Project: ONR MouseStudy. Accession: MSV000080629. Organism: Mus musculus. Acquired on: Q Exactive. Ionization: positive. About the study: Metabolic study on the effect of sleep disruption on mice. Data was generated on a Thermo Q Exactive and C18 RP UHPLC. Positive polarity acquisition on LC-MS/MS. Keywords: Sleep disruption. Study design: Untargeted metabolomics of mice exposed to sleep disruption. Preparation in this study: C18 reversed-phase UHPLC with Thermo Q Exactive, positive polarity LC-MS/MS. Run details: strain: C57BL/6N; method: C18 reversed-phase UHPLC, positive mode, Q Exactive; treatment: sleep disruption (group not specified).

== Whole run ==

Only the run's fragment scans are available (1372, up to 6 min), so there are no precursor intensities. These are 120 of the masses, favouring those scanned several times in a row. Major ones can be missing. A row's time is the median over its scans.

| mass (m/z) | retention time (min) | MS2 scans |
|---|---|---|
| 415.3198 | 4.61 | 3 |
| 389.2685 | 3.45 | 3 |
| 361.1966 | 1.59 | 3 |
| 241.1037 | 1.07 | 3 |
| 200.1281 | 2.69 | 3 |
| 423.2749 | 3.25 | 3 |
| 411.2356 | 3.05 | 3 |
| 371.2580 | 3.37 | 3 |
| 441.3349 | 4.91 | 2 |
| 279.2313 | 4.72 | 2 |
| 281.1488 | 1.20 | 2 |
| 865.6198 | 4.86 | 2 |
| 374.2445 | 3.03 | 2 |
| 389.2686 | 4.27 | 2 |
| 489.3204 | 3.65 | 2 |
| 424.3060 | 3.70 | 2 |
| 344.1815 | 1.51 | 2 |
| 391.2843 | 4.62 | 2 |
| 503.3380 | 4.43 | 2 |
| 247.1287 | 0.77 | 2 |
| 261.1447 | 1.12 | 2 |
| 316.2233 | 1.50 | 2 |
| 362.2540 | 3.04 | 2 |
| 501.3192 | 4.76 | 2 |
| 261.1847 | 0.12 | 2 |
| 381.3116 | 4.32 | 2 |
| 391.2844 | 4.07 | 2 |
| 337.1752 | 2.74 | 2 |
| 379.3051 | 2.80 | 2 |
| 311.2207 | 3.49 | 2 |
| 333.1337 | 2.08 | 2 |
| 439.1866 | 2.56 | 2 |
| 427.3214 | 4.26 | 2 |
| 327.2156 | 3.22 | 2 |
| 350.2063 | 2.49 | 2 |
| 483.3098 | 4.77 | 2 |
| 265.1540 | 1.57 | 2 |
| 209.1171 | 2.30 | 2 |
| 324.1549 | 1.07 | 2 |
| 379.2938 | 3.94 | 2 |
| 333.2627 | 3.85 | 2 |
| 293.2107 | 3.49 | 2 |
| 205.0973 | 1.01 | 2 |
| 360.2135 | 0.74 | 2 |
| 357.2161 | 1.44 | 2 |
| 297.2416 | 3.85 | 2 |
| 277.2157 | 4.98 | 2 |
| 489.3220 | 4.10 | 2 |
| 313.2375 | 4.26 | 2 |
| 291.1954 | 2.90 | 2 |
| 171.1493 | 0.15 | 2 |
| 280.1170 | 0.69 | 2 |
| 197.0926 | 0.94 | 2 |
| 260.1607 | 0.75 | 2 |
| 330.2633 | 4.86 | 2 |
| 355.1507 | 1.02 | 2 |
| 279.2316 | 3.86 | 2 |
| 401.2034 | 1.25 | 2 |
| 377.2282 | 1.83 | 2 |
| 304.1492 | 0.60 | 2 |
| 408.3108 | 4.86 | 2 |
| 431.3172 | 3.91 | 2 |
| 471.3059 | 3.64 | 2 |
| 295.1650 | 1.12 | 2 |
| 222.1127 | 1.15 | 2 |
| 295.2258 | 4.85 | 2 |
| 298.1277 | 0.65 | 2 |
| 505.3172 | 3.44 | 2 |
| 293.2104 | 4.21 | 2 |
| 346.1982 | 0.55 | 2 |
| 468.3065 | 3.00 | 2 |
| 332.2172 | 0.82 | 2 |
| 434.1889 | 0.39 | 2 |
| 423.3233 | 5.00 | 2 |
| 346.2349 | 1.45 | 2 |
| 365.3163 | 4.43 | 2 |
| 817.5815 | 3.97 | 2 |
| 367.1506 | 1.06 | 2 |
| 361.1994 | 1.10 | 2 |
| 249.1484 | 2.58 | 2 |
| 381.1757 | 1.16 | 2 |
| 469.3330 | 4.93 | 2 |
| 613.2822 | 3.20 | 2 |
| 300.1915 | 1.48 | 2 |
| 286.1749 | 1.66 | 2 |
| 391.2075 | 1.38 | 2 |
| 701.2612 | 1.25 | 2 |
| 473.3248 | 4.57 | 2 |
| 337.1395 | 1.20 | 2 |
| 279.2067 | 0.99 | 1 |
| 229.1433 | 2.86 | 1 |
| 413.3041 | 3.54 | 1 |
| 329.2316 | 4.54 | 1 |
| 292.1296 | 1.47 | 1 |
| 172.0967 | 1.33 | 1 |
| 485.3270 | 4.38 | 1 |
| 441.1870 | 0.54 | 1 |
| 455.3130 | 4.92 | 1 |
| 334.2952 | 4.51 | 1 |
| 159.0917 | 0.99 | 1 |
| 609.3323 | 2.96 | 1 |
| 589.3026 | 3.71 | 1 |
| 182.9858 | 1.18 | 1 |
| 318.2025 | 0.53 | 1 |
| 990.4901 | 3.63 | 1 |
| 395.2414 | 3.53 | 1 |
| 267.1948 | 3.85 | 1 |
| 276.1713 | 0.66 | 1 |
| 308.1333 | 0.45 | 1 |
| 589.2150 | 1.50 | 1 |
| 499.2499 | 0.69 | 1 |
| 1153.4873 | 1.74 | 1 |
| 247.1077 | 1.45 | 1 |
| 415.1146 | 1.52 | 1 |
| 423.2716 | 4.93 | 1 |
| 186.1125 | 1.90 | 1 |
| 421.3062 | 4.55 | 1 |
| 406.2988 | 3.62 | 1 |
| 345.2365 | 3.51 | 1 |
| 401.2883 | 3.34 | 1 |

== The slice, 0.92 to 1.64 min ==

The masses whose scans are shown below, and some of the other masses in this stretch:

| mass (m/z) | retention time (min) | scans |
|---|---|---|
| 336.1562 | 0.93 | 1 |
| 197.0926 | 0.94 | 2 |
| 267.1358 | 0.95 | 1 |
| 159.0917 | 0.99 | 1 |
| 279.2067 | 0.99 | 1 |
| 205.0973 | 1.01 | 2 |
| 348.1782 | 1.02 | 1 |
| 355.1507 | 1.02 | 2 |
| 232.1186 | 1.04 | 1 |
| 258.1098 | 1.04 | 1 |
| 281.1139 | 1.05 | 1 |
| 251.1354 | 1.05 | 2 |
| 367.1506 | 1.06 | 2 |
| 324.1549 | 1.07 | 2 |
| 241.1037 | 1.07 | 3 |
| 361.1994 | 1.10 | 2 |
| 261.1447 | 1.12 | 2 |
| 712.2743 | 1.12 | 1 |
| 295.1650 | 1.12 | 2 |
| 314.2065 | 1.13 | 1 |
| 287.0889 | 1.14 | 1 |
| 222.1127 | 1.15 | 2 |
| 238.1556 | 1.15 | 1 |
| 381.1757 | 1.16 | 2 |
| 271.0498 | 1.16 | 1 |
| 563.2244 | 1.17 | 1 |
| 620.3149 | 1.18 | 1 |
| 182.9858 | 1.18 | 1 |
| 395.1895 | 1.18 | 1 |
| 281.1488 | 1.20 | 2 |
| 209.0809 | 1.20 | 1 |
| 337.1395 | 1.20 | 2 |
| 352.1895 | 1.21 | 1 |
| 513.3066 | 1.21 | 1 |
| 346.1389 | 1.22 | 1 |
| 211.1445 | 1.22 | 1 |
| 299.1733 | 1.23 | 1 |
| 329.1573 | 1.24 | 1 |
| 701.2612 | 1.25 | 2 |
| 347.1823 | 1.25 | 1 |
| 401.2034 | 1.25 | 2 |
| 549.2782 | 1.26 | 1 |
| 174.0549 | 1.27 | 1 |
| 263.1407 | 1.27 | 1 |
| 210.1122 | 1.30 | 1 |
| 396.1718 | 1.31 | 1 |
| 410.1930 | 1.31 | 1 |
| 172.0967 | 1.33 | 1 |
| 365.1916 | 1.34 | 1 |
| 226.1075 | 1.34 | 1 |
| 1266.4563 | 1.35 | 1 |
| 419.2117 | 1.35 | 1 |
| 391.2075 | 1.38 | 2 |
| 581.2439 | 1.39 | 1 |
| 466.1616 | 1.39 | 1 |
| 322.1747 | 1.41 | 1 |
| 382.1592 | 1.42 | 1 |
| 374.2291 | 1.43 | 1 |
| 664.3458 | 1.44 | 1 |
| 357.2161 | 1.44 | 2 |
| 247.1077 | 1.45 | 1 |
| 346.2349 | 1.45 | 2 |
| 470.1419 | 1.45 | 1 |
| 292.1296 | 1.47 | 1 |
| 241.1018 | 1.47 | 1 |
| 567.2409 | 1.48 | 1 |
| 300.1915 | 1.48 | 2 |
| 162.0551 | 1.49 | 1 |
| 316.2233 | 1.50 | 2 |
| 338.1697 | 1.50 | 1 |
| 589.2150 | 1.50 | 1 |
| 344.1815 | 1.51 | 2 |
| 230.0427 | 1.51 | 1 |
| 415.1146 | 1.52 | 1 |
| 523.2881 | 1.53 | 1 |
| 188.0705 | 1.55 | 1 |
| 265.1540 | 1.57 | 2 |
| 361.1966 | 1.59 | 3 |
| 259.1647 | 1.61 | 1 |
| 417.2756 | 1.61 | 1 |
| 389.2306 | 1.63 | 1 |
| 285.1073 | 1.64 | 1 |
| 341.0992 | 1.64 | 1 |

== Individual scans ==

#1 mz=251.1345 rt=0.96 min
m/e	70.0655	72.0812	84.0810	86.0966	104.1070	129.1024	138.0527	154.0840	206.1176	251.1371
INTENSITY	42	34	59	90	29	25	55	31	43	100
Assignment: Ion C11H20N2NaO3+, likely [M+Na]+ of C11H20N2O3; structure open. This scan alone may not settle the call.
Peaks: m/z 251.1371 C11H20N2NaO3+ precursor | m/z 154.0840 C6H13NNaO2+ (C5H7NO lost) | m/z 138.0527 C5H9NNaO2+ | m/z 129.1024 C6H13N2O+ | m/z 104.1070 C5H14NO+ | m/z 86.0966 C5H12N+ | m/z 84.0810 C5H10N+ | m/z 72.0812 C4H10N+ | m/z 70.0655 C4H8N+

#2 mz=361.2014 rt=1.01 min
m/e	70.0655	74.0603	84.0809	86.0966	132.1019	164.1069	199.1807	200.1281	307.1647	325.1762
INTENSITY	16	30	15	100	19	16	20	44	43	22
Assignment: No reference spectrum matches. No formula scored well. By mass alone: 86.0966 C5H12N+, 84.0809 C5H10N+, 74.0603 C3H8NO+, 70.0655 C4H8N+.

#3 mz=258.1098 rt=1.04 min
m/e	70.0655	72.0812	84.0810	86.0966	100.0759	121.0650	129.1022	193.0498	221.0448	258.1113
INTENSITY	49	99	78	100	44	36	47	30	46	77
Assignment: Tentatively 2-(3-oxobutylamino)-3-phenylpropanoic acid, CC(=O)CCNC(Cc1ccccc1)C(=O)O (C13H17NO3, [M+Na]+). Another ion of the same compound would help confirm this.
Peaks: m/z 258.1113 C13H17NNaO3+ precursor | m/z 121.0650 C8H9O+ | m/z 100.0759 C5H10NO+ | m/z 86.0966 C5H12N+ | m/z 84.0810 C5H10N+ | m/z 72.0812 C4H10N+ | m/z 70.0655 C4H8N+

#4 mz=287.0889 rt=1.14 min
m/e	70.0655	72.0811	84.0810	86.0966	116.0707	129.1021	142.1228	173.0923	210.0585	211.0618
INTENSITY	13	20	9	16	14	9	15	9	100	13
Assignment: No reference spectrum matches. Ranked ion formulas (unconfirmed): C12H19N2O2S2+ 0.14. By mass alone: 116.0707 C5H10NO2+, 86.0966 C5H12N+, 84.0810 C5H10N+, 72.0811 C4H10N+, 70.0655 C4H8N+.

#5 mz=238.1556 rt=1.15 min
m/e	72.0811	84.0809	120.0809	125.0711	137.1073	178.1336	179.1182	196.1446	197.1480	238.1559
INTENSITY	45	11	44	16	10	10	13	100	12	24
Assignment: Ion C12H20N3O2+, likely [M+H]+ of C12H19N3O2; structure open.
Peaks: m/z 238.1559 C12H20N3O2+ precursor | m/z 196.1446 C10H18N3O+ (C2H2O lost) | m/z 179.1182 C10H15N2O+ (C2H5NO lost) | m/z 178.1336 C10H16N3+ (C2H4O2 lost) | m/z 137.1073 C8H13N2+ | m/z 125.0711 C6H9N2O+ | m/z 120.0809 C8H10N+ | m/z 84.0809 C5H10N+ | m/z 72.0811 C4H10N+

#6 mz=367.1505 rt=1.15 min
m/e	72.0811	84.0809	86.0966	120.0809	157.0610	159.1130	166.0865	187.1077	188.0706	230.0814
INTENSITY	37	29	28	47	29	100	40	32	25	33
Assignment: Ion C17H23N2O7+, likely [M+H]+ of C17H22N2O7; structure open. This scan alone may not settle the call.
Peaks: m/z 230.0814 C13H12NO3+ | m/z 188.0706 C11H10NO2+ | m/z 187.1077 C8H15N2O3+ | m/z 166.0865 C9H12NO2+ | m/z 159.1130 C7H15N2O2+ | m/z 157.0610 C6H9N2O3+ | m/z 120.0809 C8H10N+ | m/z 86.0966 C5H12N+ | m/z 84.0809 C5H10N+ | m/z 72.0811 C4H10N+
Structure candidates for C17H22N2O7 [M+H]+, most likely first: Tryptophan 2-C-mannoside, NC(Cc1c(C2OC(CO)C(O)C(O)C2O)[nH]c2ccccc12)C(=O)O 0.17 | O=C(O)C1Cc2c([nH]c3ccccc23)C(C(O)C(O)C(O)C(O)CO)N1 0.06 | 1-beta-D-Glucopyranosyl-L-tryptophan, NC(Cc1cn(C2OC(CO)C(O)C(O)C2O)c2ccccc12)C(=O)O 0.03 | other 0.74

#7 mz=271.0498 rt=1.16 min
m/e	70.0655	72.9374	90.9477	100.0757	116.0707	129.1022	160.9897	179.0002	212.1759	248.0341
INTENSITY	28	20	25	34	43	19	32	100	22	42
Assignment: Likely iron adduct ion: FeC10H17NO4+.

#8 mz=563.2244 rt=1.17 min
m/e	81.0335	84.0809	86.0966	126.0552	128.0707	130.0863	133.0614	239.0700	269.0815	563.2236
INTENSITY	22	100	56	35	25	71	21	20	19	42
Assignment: Best ion formula, uncertain: C27H35N2O11+. This scan alone may not settle the call.
Peaks: m/z 563.2236 C27H35N2O11+ precursor | m/z 269.0815 C16H13O4+ | m/z 239.0700 C15H11O3+ | m/z 133.0614 C4H9N2O3+ | m/z 130.0863 C6H12NO2+ | m/z 128.0707 C6H10NO2+ | m/z 126.0552 C6H8NO2+ | m/z 86.0966 C5H12N+ | m/z 84.0809 C5H10N+ | m/z 81.0335 C5H5O+

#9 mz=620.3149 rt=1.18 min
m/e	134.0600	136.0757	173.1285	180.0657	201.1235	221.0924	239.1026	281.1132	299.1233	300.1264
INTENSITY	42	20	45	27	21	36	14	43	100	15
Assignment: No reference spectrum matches. No formula scored well.

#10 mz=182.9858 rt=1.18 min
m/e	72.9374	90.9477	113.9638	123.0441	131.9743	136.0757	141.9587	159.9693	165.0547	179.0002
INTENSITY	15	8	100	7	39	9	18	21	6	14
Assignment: Likely inorganic or metal-containing ion.

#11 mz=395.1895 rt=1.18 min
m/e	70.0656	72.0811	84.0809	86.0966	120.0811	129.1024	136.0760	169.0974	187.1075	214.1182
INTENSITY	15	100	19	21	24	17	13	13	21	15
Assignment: [M+H]+ of C18H26N4O6; a weak lead is Val-Asn-Tyr, CC(C)C(N)C(=O)NC(CC(N)=O)C(=O)NC(Cc1ccc(O)cc1)C(=O)O or something close to it.
Peaks: m/z 214.1182 C9H16N3O3+ | m/z 187.1075 C8H15N2O3+ | m/z 169.0974 C8H13N2O2+ | m/z 136.0760 C8H10NO+ | m/z 129.1024 C6H13N2O+ | m/z 120.0811 C8H10N+ | m/z 86.0966 C5H12N+ | m/z 84.0809 C5H10N+ | m/z 72.0811 C4H10N+ | m/z 70.0656 C4H8N+
Structure candidates for C18H26N4O6 [M+H]+, most likely first: Val-Asn-Tyr, CC(C)C(N)C(=O)NC(CC(N)=O)C(=O)NC(Cc1ccc(O)cc1)C(=O)O 0.32 | other 0.68

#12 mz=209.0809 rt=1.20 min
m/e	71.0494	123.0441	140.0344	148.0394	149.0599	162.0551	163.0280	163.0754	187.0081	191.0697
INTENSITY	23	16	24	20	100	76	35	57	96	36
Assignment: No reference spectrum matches. No formula scored well. Losses from the precursor: H2O to 191.0697, CH2O2 to 163.0754, C2H4O2 to 149.0599. By mass alone: 140.0344 C6H6NO3+.

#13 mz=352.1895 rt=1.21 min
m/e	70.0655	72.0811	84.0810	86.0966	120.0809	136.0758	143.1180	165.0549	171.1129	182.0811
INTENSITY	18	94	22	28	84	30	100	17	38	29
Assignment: Ion C17H26N3O5+, likely [M+H]+ of C17H25N3O5; structure open.
Peaks: m/z 182.0811 C9H12NO3+ | m/z 171.1129 C8H15N2O2+ | m/z 165.0549 C9H9O3+ | m/z 143.1180 C7H15N2O+ | m/z 136.0758 C8H10NO+ | m/z 120.0809 C8H10N+ | m/z 86.0966 C5H12N+ | m/z 84.0810 C5H10N+ | m/z 72.0811 C4H10N+ | m/z 70.0655 C4H8N+

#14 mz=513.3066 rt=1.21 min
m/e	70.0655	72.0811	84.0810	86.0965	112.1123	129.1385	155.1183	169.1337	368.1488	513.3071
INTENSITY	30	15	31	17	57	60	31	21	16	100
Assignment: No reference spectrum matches. Ranked ion formulas (unconfirmed): C28H41N4O5+ 0.21. By mass alone: 129.1385 C7H17N2+, 112.1123 C7H14N+, 86.0965 C5H12N+, 84.0810 C5H10N+, 72.0811 C4H10N+, 70.0655 C4H8N+.

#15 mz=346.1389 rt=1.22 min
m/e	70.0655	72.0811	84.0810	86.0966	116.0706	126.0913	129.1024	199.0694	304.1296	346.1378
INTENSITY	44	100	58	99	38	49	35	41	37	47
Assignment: Best ion formula, uncertain: C15H21N3NaO5+. Another ion of the same compound would help confirm this.
Peaks: m/z 346.1378 C15H21N3NaO5+ precursor | m/z 304.1296 C15H18N3O4+ | m/z 199.0694 C6H12N2NaO4+ | m/z 129.1024 C6H13N2O+ | m/z 126.0913 C7H12NO+ | m/z 116.0706 C5H10NO2+ | m/z 86.0966 C5H12N+ | m/z 84.0810 C5H10N+ | m/z 72.0811 C4H10N+ | m/z 70.0655 C4H8N+

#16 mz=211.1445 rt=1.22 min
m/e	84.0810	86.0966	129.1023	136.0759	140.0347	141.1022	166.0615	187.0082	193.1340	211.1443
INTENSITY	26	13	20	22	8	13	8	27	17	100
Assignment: Best ion formula, uncertain: C11H19N2O2+.
Peaks: m/z 211.1443 C11H19N2O2+ precursor | m/z 193.1340 C11H17N2O+ (H2O lost) | m/z 141.1022 C7H13N2O+ (C4H6O lost) | m/z 136.0759 C8H10NO+ (C3H9NO lost) | m/z 129.1023 C6H13N2O+ (C5H6O lost) | m/z 86.0966 C5H12N+ | m/z 84.0810 C5H10N+

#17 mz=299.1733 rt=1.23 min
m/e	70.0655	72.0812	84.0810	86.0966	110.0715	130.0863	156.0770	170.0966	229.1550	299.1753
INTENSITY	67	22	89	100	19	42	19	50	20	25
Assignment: Best ion formula, uncertain: C18H23N2O2+.
Peaks: m/z 299.1753 C18H23N2O2+ precursor | m/z 170.0966 C12H12N+ | m/z 130.0863 C6H12NO2+ | m/z 86.0966 C5H12N+ | m/z 84.0810 C5H10N+ | m/z 72.0812 C4H10N+ | m/z 70.0655 C4H8N+

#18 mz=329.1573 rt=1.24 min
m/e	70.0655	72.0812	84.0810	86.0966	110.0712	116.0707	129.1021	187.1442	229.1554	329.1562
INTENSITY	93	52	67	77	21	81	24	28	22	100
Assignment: Best ion formula, uncertain: C12H21N6O5+. This spectrum alone may not be enough to confirm it.
Peaks: m/z 329.1562 C12H21N6O5+ precursor | m/z 187.1442 C9H19N2O2+ | m/z 129.1021 C6H13N2O+ | m/z 116.0707 C5H10NO2+ | m/z 110.0712 C5H8N3+ | m/z 86.0966 C5H12N+ | m/z 84.0810 C5H10N+ | m/z 72.0812 C4H10N+ | m/z 70.0655 C4H8N+

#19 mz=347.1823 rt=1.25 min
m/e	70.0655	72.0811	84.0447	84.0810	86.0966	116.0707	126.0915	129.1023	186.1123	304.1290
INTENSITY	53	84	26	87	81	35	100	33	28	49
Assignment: Ion C15H27N2O7+, likely [M+H]+ of C15H26N2O7; structure open. This scan alone may not settle the call.
Peaks: m/z 186.1123 C9H16NO3+ | m/z 129.1023 C6H13N2O+ | m/z 126.0915 C7H12NO+ | m/z 116.0707 C5H10NO2+ | m/z 86.0966 C5H12N+ | m/z 84.0810 C5H10N+ | m/z 84.0447 C4H6NO+ | m/z 72.0811 C4H10N+ | m/z 70.0655 C4H8N+

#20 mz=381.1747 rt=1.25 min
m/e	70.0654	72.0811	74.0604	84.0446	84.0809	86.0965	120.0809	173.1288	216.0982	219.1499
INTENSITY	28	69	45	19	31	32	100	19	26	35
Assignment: Ion C17H25N4O6+, likely [M+H]+ of C17H24N4O6; structure open.
Peaks: m/z 219.1499 C13H19N2O+ | m/z 216.0982 C8H14N3O4+ | m/z 173.1288 C8H17N2O2+ | m/z 120.0809 C8H10N+ | m/z 86.0965 C5H12N+ | m/z 84.0809 C5H10N+ | m/z 84.0446 C4H6NO+ | m/z 74.0604 C3H8NO+ | m/z 72.0811 C4H10N+ | m/z 70.0654 C4H8N+

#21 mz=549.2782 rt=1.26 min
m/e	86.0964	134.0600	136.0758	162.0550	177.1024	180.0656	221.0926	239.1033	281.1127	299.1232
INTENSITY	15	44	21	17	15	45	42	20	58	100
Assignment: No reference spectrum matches. No formula scored well. By mass alone: 86.0964 C5H12N+.

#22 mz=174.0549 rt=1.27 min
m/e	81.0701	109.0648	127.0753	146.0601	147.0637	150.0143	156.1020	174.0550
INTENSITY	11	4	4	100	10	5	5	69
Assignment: Best ion formula, uncertain: C10H8NO2+. Possibly formed in the source.
Peaks: m/z 174.0550 C10H8NO2+ precursor | m/z 146.0601 C9H8NO+ (CO lost)

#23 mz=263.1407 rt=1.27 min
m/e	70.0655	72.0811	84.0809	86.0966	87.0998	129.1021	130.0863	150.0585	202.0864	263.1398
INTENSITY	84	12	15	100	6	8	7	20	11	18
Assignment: [M+H]+ of C11H22N2O3S; probably Leu-met, CSCCC(NC(=O)C(N)CC(C)C)C(=O)O or a near isomer.
Peaks: m/z 263.1398 C11H23N2O3S+ precursor | m/z 150.0585 C5H12NO2S+ | m/z 130.0863 C6H12NO2+ | m/z 129.1021 C6H13N2O+ | m/z 86.0966 C5H12N+ | m/z 84.0809 C5H10N+ | m/z 72.0811 C4H10N+ | m/z 70.0655 C4H8N+
Structure candidates for C11H22N2O3S [M+H]+, most likely first: Leu-met, CSCCC(NC(=O)C(N)CC(C)C)C(=O)O 0.28 | H-Ile-Met-OH, CCC(C)C(N)C(=O)NC(CCSC)C(=O)O 0.06 | other 0.66

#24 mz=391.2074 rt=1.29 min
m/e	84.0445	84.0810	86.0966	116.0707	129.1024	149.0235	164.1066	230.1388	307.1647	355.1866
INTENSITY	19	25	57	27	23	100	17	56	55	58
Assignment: Best ion formula, uncertain: C17H31N2O8+. This scan alone may not settle the call.
Peaks: m/z 355.1866 C17H27N2O6+ (2 H2O lost) | m/z 307.1647 C16H23N2O4+ | m/z 230.1388 C11H20NO4+ | m/z 164.1066 C10H14NO+ | m/z 149.0235 C8H5O3+ | m/z 129.1024 C6H13N2O+ | m/z 116.0707 C5H10NO2+ | m/z 86.0966 C5H12N+ | m/z 84.0810 C5H10N+ | m/z 84.0445 C4H6NO+

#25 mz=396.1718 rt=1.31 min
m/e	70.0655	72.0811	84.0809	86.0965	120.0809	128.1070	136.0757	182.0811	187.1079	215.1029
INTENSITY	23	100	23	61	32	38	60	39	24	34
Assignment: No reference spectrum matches. No formula scored well. By mass alone: 120.0809 C8H10N+, 86.0965 C5H12N+, 84.0809 C5H10N+, 72.0811 C4H10N+, 70.0655 C4H8N+.

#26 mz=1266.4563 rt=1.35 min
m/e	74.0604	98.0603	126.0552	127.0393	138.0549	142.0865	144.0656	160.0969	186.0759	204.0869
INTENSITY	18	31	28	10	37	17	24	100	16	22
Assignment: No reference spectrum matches. No formula scored well. By mass alone: 144.0656 C6H10NO3+, 74.0604 C3H8NO+.

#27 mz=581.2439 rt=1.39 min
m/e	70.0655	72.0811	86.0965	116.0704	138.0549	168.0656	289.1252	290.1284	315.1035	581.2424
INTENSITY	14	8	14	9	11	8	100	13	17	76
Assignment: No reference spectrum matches. No formula scored well. By mass alone: 116.0704 C5H10NO2+, 86.0965 C5H12N+, 72.0811 C4H10N+, 70.0655 C4H8N+.

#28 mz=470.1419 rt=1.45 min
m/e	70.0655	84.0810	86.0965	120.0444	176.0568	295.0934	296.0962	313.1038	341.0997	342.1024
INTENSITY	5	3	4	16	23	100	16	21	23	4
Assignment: Ion C20H20N7O7+, likely [M+H]+ of C20H19N7O7; structure open. Class: Carboxylic acids and derivatives.
Peaks: m/z 341.0997 C15H13N6O4+ | m/z 176.0568 C7H6N5O+ | m/z 120.0444 C7H6NO+ | m/z 86.0965 C5H12N+ | m/z 70.0655 C4H8N+
Structure candidates for C20H19N7O7 [M+H]+, most likely first: N=c1nc(O)c2nc(CN(C=O)c3ccc(C(=O)NC(CCC(=O)O)C(=O)O)cc3)cnc2[nH]1 0.45 | other 0.55

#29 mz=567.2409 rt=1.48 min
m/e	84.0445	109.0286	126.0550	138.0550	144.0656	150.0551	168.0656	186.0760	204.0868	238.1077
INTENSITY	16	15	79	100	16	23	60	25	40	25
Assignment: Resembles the [M+H]+ spectrum of (NAG)(DAM)-None (CC(=O)NC1C(OC2C(COC(C)=O)OC(O)C(NC(C)=O)C2OC(C)C(=O)O)OC(CO)C(O)C1O, m/z 539.2083); the precursor differs by +C2H4. 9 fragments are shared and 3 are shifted. Ion C23H39N2O14+, neutral C23H38N2O14. The scaffold is a hypothesis.
Peaks: m/z 238.1077 C12H16NO4+ | m/z 204.0868 C8H14NO5+ | m/z 186.0760 C8H12NO4+ | m/z 168.0656 C8H10NO3+ | m/z 150.0551 C8H8NO2+ | m/z 144.0656 C6H10NO3+ | m/z 138.0550 C7H8NO2+ | m/z 126.0550 C6H8NO2+

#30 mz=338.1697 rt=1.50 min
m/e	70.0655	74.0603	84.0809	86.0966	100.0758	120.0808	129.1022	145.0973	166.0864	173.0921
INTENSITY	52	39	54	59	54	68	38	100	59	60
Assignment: Ion C16H24N3O5+, likely [M+H]+ of C16H23N3O5; structure open.
Peaks: m/z 173.0921 C7H13N2O3+ | m/z 166.0864 C9H12NO2+ | m/z 145.0973 C6H13N2O2+ | m/z 129.1022 C6H13N2O+ | m/z 120.0808 C8H10N+ | m/z 100.0758 C5H10NO+ | m/z 86.0966 C5H12N+ | m/z 84.0809 C5H10N+ | m/z 74.0603 C3H8NO+ | m/z 70.0655 C4H8N+

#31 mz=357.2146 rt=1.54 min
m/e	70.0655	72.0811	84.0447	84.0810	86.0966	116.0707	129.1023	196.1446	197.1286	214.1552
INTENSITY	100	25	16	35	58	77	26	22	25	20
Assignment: Ion C16H29N4O5+, likely [M+H]+ of C16H28N4O5; structure open. Class: Carboxylic acids and derivatives.
Peaks: m/z 214.1552 C10H20N3O2+ | m/z 197.1286 C10H17N2O2+ | m/z 196.1446 C10H18N3O+ | m/z 129.1023 C6H13N2O+ | m/z 116.0707 C5H10NO2+ | m/z 86.0966 C5H12N+ | m/z 84.0810 C5H10N+ | m/z 84.0447 C4H6NO+ | m/z 72.0811 C4H10N+ | m/z 70.0655 C4H8N+
Structure candidates for C16H28N4O5 [M+H]+, most likely first: Gln-Ile-Pro, CCC(C)C(NC(=O)C(N)CCC(N)=O)C(=O)N1CCCC1C(=O)O 0.15 | Gln-Leu-Pro, CC(C)CC(NC(=O)C(N)CCC(N)=O)C(=O)N1CCCC1C(=O)O 0.08 | other 0.77

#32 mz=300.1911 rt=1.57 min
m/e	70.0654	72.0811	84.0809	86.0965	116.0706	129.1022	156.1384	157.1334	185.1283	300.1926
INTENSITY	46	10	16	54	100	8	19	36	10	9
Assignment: Ion C14H26N3O4+, likely [M+H]+ of C14H25N3O4; structure open.
Peaks: m/z 300.1926 C14H26N3O4+ precursor | m/z 185.1283 C9H17N2O2+ | m/z 157.1334 C8H17N2O+ | m/z 156.1384 C9H18NO+ | m/z 129.1022 C6H13N2O+ | m/z 116.0706 C5H10NO2+ | m/z 86.0965 C5H12N+ | m/z 84.0809 C5H10N+ | m/z 72.0811 C4H10N+ | m/z 70.0654 C4H8N+
Structure candidates for C14H25N3O4 [M+H]+, most likely first: Ala-Ile-Pro, CCC(C)C(NC(=O)C(C)N)C(=O)N1CCCC1C(=O)O 0.50 | Ala-Leu-Pro, CC(C)CC(NC(=O)C(C)N)C(=O)N1CCCC1C(=O)O 0.04 | Leu-Ala-Pro, CC(C)CC(N)C(=O)NC(C)C(=O)N1CCCC1C(=O)O 0.03 | other 0.43

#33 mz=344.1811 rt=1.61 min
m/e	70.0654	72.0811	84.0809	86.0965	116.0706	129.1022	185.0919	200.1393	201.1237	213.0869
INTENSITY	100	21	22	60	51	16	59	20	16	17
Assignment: Ion C15H26N3O6+, likely [M+H]+ of C15H25N3O6; structure open.
Peaks: m/z 213.0869 C9H13N2O4+ | m/z 201.1237 C9H17N2O3+ | m/z 200.1393 C9H18N3O2+ | m/z 185.0919 C8H13N2O3+ | m/z 129.1022 C6H13N2O+ | m/z 116.0706 C5H10NO2+ | m/z 86.0965 C5H12N+ | m/z 84.0809 C5H10N+ | m/z 72.0811 C4H10N+ | m/z 70.0654 C4H8N+

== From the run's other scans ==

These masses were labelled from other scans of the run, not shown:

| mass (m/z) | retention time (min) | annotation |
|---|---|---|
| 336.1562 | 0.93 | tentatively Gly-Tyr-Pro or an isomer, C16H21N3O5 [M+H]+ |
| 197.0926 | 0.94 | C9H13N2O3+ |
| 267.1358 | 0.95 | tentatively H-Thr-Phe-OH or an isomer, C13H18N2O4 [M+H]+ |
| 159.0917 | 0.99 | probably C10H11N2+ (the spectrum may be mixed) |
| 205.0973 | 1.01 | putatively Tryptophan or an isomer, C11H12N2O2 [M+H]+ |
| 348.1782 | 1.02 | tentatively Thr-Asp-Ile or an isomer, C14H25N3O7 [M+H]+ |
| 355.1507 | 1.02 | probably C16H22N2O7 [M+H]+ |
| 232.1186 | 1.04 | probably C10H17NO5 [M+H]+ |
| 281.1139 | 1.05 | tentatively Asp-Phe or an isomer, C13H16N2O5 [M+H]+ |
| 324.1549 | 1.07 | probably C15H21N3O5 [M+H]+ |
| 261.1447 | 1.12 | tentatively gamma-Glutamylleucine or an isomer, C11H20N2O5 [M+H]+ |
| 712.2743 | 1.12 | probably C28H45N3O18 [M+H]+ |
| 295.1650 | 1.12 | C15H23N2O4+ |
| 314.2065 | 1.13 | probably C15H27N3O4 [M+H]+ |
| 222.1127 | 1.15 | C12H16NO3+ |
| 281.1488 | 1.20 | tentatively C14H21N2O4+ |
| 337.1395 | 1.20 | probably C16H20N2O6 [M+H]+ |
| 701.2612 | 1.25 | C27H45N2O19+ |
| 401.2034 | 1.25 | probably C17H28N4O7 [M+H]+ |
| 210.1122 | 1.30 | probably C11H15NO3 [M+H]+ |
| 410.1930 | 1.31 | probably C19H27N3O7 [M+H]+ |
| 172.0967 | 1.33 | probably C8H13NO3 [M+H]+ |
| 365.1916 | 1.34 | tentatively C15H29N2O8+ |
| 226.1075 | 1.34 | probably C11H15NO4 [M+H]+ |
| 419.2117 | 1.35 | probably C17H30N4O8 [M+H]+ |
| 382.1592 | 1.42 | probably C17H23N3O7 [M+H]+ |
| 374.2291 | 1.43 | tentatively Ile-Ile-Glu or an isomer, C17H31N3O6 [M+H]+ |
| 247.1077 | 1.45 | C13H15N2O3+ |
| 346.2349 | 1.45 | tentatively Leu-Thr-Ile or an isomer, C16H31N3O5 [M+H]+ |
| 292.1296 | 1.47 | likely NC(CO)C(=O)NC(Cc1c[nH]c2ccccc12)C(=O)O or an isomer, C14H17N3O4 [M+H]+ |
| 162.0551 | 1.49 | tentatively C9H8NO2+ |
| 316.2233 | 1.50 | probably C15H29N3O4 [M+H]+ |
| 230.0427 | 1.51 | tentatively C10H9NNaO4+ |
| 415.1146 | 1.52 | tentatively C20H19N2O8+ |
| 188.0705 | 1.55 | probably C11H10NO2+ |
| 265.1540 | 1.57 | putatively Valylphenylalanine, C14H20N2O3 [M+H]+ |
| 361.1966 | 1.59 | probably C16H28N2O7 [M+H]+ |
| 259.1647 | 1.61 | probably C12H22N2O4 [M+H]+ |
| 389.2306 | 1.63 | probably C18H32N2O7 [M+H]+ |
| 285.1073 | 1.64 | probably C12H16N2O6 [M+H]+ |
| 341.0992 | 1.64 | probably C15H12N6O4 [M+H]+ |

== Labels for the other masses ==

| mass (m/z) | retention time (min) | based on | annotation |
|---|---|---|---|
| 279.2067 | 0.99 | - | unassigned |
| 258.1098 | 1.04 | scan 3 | tentatively 2-(3-oxobutylamino)-3-phenylpropanoic acid, C13H17NO3 [M+Na]+ |
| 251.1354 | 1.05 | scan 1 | probably C11H20N2O3 [M+Na]+ |
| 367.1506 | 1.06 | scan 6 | probably C17H22N2O7 [M+H]+ |
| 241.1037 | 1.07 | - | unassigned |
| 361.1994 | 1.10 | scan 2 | unassigned |
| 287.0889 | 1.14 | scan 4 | unassigned |
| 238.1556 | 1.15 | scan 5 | probably C12H19N3O2 [M+H]+ |
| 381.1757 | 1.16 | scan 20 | probably C17H24N4O6 [M+H]+ |
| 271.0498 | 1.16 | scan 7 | probably an iron adduct ion |
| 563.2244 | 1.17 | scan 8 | tentatively C27H35N2O11+ |
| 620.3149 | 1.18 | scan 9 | unassigned |
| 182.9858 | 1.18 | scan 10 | probably an inorganic or metal-containing ion |
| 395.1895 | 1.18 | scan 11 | tentatively Val-Asn-Tyr or an isomer, C18H26N4O6 [M+H]+ |
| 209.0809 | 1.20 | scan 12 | unassigned |
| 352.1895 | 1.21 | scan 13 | probably C17H25N3O5 [M+H]+ |
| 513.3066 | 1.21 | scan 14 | unassigned |
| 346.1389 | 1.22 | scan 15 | tentatively C15H21N3NaO5+ |
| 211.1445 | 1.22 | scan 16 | tentatively C11H19N2O2+ |
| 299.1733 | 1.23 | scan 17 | tentatively C18H23N2O2+ |
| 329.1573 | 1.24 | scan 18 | tentatively C12H21N6O5+ |
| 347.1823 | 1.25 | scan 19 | probably C15H26N2O7 [M+H]+ |
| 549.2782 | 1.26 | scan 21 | unassigned |
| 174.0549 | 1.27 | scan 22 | tentatively C10H8NO2+ |
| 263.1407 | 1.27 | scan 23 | likely Leu-met or an isomer, C11H22N2O3S [M+H]+ |
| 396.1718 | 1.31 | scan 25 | unassigned |
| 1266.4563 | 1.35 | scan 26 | unassigned |
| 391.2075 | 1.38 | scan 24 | tentatively C17H31N2O8+ |
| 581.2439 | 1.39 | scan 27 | unassigned |
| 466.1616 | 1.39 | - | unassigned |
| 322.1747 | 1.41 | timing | probably [M+Na]+ of the molecule that gives 300.1915 (C14H25N3O4) |
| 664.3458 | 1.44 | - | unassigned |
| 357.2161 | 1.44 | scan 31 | probably C16H28N4O5 [M+H]+ |
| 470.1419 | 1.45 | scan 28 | probably C20H19N7O7 [M+H]+ |
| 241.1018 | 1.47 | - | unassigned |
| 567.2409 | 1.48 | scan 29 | probably C23H38N2O14 [M+H]+ |
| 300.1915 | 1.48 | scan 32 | probably C14H25N3O4 [M+H]+ |
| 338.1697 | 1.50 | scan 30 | probably C16H23N3O5 [M+H]+ |
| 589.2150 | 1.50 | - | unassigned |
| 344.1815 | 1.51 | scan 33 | probably C15H25N3O6 [M+H]+ |
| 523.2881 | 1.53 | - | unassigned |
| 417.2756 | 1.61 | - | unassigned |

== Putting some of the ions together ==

- At 1.48 min, 2 masses probably come from one molecule, C14H25N3O4: 300.1915 [M+H]+ and 322.1747 [M+Na]+.